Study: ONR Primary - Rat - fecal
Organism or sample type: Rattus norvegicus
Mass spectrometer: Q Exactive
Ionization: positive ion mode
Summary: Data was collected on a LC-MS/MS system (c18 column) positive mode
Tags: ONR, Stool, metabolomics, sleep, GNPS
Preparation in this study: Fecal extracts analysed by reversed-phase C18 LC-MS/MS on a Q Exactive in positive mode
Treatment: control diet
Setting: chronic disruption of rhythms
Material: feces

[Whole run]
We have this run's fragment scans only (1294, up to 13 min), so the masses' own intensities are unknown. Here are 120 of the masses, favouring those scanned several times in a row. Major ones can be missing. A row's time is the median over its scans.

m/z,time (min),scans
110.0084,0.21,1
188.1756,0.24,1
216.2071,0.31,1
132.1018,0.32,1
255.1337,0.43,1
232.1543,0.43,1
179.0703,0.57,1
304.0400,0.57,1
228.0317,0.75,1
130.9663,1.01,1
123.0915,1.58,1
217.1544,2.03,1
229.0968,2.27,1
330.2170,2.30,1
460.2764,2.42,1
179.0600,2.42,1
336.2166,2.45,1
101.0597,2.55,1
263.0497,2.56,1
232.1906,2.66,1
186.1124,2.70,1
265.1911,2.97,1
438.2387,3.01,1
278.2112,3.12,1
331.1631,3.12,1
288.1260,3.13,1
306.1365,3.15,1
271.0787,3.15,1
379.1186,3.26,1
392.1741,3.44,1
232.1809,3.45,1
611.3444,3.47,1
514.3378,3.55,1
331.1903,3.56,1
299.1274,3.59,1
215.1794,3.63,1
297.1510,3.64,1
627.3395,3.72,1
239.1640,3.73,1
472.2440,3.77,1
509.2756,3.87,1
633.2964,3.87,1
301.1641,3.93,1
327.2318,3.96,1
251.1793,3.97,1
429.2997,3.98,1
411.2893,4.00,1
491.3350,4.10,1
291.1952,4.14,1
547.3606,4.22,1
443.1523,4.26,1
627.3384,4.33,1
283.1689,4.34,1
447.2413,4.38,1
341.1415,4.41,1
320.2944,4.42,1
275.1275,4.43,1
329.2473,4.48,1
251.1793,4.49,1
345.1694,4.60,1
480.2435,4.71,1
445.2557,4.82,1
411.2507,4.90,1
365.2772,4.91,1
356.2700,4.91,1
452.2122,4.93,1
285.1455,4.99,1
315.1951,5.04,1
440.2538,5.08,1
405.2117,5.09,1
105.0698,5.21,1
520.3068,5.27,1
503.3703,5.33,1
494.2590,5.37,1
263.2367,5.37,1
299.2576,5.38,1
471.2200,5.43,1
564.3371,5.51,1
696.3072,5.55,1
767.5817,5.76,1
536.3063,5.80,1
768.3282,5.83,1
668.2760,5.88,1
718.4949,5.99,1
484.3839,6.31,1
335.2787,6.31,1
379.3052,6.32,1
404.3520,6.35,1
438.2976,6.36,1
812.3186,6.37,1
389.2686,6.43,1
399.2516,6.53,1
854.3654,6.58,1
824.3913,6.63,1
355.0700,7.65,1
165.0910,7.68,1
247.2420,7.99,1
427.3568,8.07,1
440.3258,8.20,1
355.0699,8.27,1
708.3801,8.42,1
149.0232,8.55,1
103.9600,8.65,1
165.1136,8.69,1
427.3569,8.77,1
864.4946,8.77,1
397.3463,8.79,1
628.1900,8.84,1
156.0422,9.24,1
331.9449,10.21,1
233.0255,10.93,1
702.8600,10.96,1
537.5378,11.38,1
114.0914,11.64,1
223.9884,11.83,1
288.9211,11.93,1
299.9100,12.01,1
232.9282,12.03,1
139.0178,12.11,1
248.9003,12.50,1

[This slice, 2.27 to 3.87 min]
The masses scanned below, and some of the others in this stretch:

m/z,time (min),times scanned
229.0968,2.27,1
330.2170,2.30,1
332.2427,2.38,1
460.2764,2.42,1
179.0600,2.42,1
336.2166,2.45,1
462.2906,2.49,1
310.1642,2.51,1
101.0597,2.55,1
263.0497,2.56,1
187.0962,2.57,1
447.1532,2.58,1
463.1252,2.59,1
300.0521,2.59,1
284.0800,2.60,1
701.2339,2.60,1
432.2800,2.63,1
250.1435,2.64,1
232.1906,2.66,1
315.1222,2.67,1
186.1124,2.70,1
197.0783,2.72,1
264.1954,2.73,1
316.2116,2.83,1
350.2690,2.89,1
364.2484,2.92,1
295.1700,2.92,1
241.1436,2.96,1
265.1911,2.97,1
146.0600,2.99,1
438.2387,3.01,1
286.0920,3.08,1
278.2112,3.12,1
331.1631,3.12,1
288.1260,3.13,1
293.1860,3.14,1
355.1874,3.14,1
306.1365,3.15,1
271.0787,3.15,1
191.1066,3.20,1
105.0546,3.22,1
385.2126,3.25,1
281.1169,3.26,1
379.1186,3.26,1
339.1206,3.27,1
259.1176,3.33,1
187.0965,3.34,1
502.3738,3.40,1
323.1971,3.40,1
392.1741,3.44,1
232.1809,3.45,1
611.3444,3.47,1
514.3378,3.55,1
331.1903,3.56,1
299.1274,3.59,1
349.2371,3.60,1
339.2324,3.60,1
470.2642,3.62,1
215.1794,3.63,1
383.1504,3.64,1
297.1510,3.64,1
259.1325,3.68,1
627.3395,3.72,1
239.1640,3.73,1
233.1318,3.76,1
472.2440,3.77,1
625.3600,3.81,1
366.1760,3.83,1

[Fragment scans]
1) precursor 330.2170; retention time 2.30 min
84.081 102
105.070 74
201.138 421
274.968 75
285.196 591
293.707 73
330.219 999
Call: Mass differences fit CH3NO to 285.196. Tentative formulas, best first: C19H28N3O2+ 0.73. Top candidate: [M+H]+ of C19H27N3O2. Under C19H28N3O2+: peaks explained: 285.196 C18H25N2O+, 201.138 C13H17N2+, 105.070 C8H9+, 84.081 C5H10N+. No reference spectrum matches.

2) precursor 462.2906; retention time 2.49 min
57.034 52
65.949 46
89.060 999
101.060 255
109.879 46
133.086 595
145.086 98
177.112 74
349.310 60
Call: C19H44NO11+; most likely C19H40O11 as [M+NH4]+. No structure assigned. Estimated probability 0.98. Likely class: Glycerolipids.
Annotated peaks: 57.034 = C3H5O+; 89.060 = C4H9O2+; 101.060 = C5H9O2+; 133.086 = C6H13O3+; 145.086 = C7H13O3+; 177.112 = C8H17O4+
Candidates for C19H40O11 [M+NH4]+, with the chance of each: OCCOCCOCCOCCOCC(O)COCCOCCOCCOCCO (in silico) 0.06; OCCOCCOCCOCCOCCOCC(O)COCCOCCOCCO (in silico) 0.05; other 0.89

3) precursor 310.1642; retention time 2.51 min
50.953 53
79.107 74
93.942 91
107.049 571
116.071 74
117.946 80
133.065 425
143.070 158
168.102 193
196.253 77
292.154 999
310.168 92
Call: Ion formula probably C16H24NO5+. Estimated probability 0.79. Likely class: Benzene and substituted derivatives.
Annotated peaks: 107.049 = C7H7O+; 116.071 = C5H10NO2+; 133.065 = C9H9O+; 143.070 = C7H11O3+; 168.102 = C9H14NO2+; 292.154 = C16H22NO4+ loss of H2O; 310.168 = precursor

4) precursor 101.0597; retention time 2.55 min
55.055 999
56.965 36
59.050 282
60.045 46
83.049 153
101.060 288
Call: The ion is C5H9O2+. Estimated probability 1.00. Likely class: Lactones.
Annotated peaks: 55.055 = C4H7+ loss of CH2O2; 59.050 = C3H7O+ loss of C2H2O; 83.049 = C5H7O+ loss of H2O; 101.060 = precursor

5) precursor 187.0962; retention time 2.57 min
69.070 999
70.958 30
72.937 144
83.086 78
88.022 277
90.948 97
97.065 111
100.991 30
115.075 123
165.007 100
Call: Ion formula probably C9H15O4+. May be an in-source fragment. Estimated probability 0.77.
Annotated peaks: 69.070 = C5H9+; 83.086 = C6H11+; 97.065 = C6H9O+ loss of C3H6O3; 115.075 = C6H11O2+ loss of C3H4O2

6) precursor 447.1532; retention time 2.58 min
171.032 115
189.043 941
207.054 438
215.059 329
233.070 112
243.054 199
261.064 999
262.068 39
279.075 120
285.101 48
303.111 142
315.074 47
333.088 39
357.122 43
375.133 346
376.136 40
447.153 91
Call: Ion formula probably C23H24N2NaO6+. This ion alone may not settle the call. Estimated probability 0.82.
Annotated peaks: 189.043 = C11H6N2Na+; 233.070 = C15H9N2O+; 243.054 = C14H8N2NaO+; 261.064 = C14H10N2NaO2+; 279.075 = C14H12N2NaO3+; 285.101 = C17H14N2NaO+; 303.111 = C17H16N2NaO2+; 315.074 = C17H12N2NaO3+; 447.153 = precursor

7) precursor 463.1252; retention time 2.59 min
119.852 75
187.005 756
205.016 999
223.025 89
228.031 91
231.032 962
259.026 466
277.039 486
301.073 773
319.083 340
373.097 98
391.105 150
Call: Mass differences fit C6H10O5 to 301.073. Tentative formulas, best first: C21H24N2O8P+ 0.08. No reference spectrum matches.

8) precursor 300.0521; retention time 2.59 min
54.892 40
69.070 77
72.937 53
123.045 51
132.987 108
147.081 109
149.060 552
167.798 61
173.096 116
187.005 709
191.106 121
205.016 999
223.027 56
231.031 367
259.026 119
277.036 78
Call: Low-mass fragments fit 69.070 C5H9+. No confident formula. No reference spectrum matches.

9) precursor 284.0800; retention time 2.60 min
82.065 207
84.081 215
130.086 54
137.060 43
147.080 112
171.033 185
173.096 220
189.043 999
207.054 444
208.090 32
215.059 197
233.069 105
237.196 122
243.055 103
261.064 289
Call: Low-mass fragments fit 130.086 C6H12NO2+, 84.081 C5H10N+, 82.065 C5H8N+. Often a marker: 84.081 (lysine or pipecolate immonium); isomers are possible. No confident formula. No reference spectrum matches.

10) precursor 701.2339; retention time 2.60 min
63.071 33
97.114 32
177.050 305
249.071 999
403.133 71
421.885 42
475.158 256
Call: Tentative formulas, best first: C37H37N2O12+ 0.19. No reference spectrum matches.

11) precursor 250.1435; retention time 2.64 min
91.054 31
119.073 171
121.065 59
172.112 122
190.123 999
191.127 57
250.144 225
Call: The ion is C14H20NO3+. Estimated probability 0.99. Likely class: Carboxylic acids and derivatives.
Annotated peaks: 119.073 = C8H9N+•; 121.065 = C8H9O+; 172.112 = C12H14N+ loss of C2H6O3; 190.123 = C12H16NO+ loss of C2H4O2; 250.144 = precursor

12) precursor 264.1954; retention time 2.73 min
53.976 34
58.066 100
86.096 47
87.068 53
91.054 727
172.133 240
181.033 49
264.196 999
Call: C16H26NO2+; most likely C16H26NO2 as [M]+. No structure assigned. Estimated probability 0.90. Likely class: Benzene and substituted derivatives.
Annotated peaks: 58.066 = C3H8N+; 86.096 = C5H12N+; 91.054 = C7H7+; 172.133 = C9H18NO2+ loss of C7H8; 264.196 = precursor
Candidates for C16H26NO2 [M]+, with the chance of each: C[N+](C)(CCCCCCC(=O)O)Cc1ccccc1 (in silico) 0.18; other 0.82

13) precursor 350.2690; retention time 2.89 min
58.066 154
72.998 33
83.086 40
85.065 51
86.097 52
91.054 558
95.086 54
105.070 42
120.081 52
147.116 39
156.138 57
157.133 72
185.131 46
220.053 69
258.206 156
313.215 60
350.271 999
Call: C21H36NO3+; most likely C21H36NO3 as [M]+. No structure assigned. Estimated probability 0.73.
Annotated peaks: 58.066 = C3H8N+; 83.086 = C6H11+; 85.065 = C5H9O+; 86.097 = C5H12N+; 91.054 = C7H7+; 95.086 = C7H11+; 105.070 = C8H9+; 120.081 = C8H10N+; 156.138 = C9H18NO+; 258.206 = C14H28NO3+ loss of C7H8; 350.271 = precursor
Candidates for C21H36NO3 [M]+, with the chance of each: C[N+](C)(CCCCCCCCCCC(O)C(=O)O)Cc1ccccc1 (in silico) 0.19; other 0.81

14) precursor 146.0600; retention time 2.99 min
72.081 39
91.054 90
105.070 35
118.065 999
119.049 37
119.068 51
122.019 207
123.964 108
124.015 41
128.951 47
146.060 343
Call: The ion is C9H8NO+. Estimated probability 1.00. Likely class: Indoles and derivatives.
Annotated peaks: 91.054 = C7H7+ loss of C2HNO; 118.065 = C8H8N+ loss of CO; 146.060 = precursor

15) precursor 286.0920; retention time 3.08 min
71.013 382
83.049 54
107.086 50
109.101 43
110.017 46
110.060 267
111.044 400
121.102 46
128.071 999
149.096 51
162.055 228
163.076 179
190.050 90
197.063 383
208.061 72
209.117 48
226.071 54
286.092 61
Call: The ion is C12H16NO7+. Estimated probability 1.00.
Annotated peaks: 71.013 = C3H3O2+; 83.049 = C5H7O+; 107.086 = C8H11+; 109.101 = C8H13+; 110.060 = C6H8NO+; 111.044 = C6H7O2+; 121.102 = C9H13+; 128.071 = C6H10NO2+; 149.096 = C10H13O+; 162.055 = C9H8NO2+; 163.076 = C10H11O2+; 190.050 = C10H8NO3+; 208.061 = C10H10NO4+ loss of C2H6O3; 226.071 = C10H12NO5+ loss of C2H4O2; 286.092 = precursor

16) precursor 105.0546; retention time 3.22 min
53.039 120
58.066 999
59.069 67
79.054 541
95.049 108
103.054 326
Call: Ion formula probably C4H9O3+.

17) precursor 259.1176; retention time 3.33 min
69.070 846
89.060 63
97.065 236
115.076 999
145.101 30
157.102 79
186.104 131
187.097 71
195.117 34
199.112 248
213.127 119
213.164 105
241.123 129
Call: Ion formula probably C12H19O6+. Estimated probability 0.65.
Annotated peaks: 69.070 = C5H9+; 89.060 = C4H9O2+; 97.065 = C6H9O+; 115.076 = C6H11O2+; 187.097 = C9H15O4+ loss of C3H4O2

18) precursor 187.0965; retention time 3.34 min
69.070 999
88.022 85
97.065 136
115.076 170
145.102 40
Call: The ion is C9H15O4+. Estimated probability 0.99.
Annotated peaks: 69.070 = C5H9+; 97.065 = C6H9O+ loss of C3H6O3; 115.076 = C6H11O2+ loss of C3H4O2

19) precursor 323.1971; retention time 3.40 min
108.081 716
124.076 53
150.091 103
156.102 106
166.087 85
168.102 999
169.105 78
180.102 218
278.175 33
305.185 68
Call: Ion formula probably C17H27N2O4+. Estimated probability 0.64.
Annotated peaks: 108.081 = C7H10N+; 124.076 = C7H10NO+; 150.091 = C9H12NO+; 156.102 = C8H14NO2+; 166.087 = C9H12NO2+; 168.102 = C9H14NO2+; 180.102 = C10H14NO2+; 305.185 = C17H25N2O3+ loss of H2O

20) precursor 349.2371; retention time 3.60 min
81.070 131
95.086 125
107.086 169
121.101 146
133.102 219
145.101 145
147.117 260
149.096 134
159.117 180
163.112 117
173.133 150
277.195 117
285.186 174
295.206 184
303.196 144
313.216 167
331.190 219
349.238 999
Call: Tentatively Alfadolone, CC12CC(=O)C3C(CCC4CC(O)CCC43C)C1CCC2C(=O)CO (C21H32O4, [M+H]+). Estimated probability 0.59.
Annotated peaks: 81.070 = C6H9+; 95.086 = C7H11+; 107.086 = C8H11+; 121.101 = C9H13+; 133.102 = C10H13+; 145.101 = C11H13+; 147.117 = C11H15+; 149.096 = C10H13O+; 159.117 = C12H15+; 163.112 = C11H15O+; 173.133 = C13H17+; 277.195 = C21H25+; 285.186 = C19H25O2+; 295.206 = C21H27O+ loss of 3 H2O; 303.196 = C19H27O3+ loss of C2H6O; 313.216 = C21H29O2+ loss of 2 H2O; 349.238 = precursor
Candidates for C21H32O4 [M+H]+, with the chance of each: Alfadolone, CC12CC(=O)C3C(CCC4CC(O)CCC43C)C1CCC2C(=O)CO 0.59; CC(=O)C1(O)CCC2C3CCC4CC(O)CCC4(C)C3C(=O)CC21C 0.15; CC(=O)C1CCC2C3CCC4CC(O)C(O)CC4(C)C3C(=O)CC12C 0.07; C#CC1(O)CCC2C3C(O)CC4CC(O)CCC4(C)C3C(O)CC21C 0.06; other 0.13

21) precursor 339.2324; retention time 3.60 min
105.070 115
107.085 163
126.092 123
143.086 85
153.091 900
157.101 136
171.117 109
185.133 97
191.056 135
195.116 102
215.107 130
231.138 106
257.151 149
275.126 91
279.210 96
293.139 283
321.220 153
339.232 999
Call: Ion formula probably C23H31O2+. Estimated probability 0.73.
Annotated peaks: 105.070 = C8H9+; 107.085 = C8H11+; 143.086 = C11H11+; 153.091 = C9H13O2+; 157.101 = C12H13+; 171.117 = C13H15+; 185.133 = C14H17+; 195.116 = C15H15+; 215.107 = C14H15O2+; 231.138 = C15H19O2+; 321.220 = C23H29O+ loss of H2O; 339.232 = precursor

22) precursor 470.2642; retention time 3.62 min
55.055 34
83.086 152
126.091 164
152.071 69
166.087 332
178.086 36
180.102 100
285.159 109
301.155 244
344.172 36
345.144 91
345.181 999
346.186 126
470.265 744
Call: Ion formula probably C26H36N3O5+. May be an in-source fragment. Estimated probability 0.90.
Annotated peaks: 83.086 = C6H11+; 126.091 = C7H12NO+; 152.071 = C8H10NO2+; 166.087 = C9H12NO2+; 180.102 = C10H14NO2+; 285.159 = C17H21N2O2+; 301.155 = C17H21N2O3+; 345.144 = C18H21N2O5+; 345.181 = C19H25N2O4+; 470.265 = precursor

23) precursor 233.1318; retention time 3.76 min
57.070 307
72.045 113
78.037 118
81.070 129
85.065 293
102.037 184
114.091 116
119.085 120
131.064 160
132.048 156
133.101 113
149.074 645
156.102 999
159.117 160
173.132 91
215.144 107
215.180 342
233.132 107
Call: C10H21N2O2S+; most likely C10H20N2O2S as [M+H]+. No structure assigned. Estimated probability 0.93.
Annotated peaks: 57.070 = C4H9+; 72.045 = C3H6NO+; 78.037 = C2H8NS+; 81.070 = C6H9+; 85.065 = C5H9O+; 102.037 = C4H8NS+; 114.091 = C6H12NO+; 119.085 = C9H11+; 131.064 = C5H11N2S+; 132.048 = C5H10NOS+; 133.101 = C10H13+; 149.074 = C5H13N2OS+ loss of C5H8O; 156.102 = C8H14NO2+ loss of C2H7NS; 233.132 = precursor
Candidates for C10H20N2O2S [M+H]+, with the chance of each: CCC(C)C(=O)NCCC(=O)NCCS (in silico) 0.15; other 0.85

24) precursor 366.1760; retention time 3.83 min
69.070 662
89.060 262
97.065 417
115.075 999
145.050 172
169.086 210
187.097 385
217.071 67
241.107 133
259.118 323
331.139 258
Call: C15H28NO9+; most likely C15H24O9 as [M+NH4]+. No structure assigned. Estimated probability 0.96. Likely class: Carboxylic acids and derivatives.
Annotated peaks: 69.070 = C5H9+; 89.060 = C4H9O2+; 97.065 = C6H9O+; 115.075 = C6H11O2+; 145.050 = C6H9O4+; 169.086 = C9H13O3+; 187.097 = C9H15O4+; 217.071 = C9H13O6+; 241.107 = C12H17O5+; 259.118 = C12H19O6+; 331.139 = C15H23O8+ loss of H2O + NH3

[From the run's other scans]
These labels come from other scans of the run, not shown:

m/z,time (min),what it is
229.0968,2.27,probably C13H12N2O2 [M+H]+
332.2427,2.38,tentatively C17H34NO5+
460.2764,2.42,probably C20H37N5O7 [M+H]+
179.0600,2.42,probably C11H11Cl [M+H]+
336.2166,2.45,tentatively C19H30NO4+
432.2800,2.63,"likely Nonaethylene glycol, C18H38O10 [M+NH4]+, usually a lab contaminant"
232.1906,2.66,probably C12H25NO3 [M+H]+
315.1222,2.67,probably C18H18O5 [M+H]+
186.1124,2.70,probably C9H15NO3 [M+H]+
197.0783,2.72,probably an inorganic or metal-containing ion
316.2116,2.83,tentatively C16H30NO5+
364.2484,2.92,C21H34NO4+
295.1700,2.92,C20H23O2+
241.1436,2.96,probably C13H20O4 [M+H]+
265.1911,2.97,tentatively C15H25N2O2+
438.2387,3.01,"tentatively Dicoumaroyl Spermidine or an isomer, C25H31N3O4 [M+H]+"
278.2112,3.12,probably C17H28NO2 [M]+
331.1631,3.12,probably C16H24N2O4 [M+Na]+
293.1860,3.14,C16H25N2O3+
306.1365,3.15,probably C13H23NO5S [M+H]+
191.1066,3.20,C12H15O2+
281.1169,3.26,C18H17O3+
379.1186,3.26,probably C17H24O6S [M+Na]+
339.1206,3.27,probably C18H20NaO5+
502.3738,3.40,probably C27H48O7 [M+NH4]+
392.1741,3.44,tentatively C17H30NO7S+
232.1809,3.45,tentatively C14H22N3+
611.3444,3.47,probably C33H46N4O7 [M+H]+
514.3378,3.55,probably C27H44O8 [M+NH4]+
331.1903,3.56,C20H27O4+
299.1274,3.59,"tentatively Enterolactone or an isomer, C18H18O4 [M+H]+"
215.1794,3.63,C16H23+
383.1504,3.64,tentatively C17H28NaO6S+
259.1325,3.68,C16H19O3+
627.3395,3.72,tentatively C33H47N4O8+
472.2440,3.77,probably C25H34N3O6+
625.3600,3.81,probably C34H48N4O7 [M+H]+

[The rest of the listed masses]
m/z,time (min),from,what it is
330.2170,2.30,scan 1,unknown
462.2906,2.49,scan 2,probably C19H40O11 [M+NH4]+
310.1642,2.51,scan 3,tentatively C16H24NO5+
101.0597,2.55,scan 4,C5H9O2+
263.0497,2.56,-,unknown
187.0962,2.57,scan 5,tentatively C9H15O4+
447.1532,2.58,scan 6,tentatively C23H24N2NaO6+
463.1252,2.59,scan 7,unknown
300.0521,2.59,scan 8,unknown
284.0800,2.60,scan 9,unknown
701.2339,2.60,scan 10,unknown
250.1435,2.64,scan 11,C14H20NO3+
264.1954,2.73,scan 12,probably C16H26NO2 [M]+
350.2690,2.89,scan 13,probably C21H36NO3 [M]+
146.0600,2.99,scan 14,C9H8NO+
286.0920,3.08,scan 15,C12H16NO7+
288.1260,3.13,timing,probably [M+H-H2O]+ of the molecule that gives 306.1365 (C13H23NO5S)
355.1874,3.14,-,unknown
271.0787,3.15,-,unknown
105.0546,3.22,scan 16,tentatively C4H9O3+
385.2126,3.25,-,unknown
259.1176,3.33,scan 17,tentatively C12H19O6+
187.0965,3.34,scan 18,C9H15O4+
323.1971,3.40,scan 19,tentatively C17H27N2O4+
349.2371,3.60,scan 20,"tentatively Alfadolone, C21H32O4 [M+H]+"
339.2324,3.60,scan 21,tentatively C23H31O2+
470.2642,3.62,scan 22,tentatively C26H36N3O5+
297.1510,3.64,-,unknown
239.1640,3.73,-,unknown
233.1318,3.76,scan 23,probably C10H20N2O2S [M+H]+
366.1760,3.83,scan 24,probably C15H24O9 [M+NH4]+

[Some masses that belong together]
- At 3.15 min, 2 masses probably come from one molecule, C13H23NO5S: 306.1365 [M+H]+ and 288.1260 [M+H-H2O]+.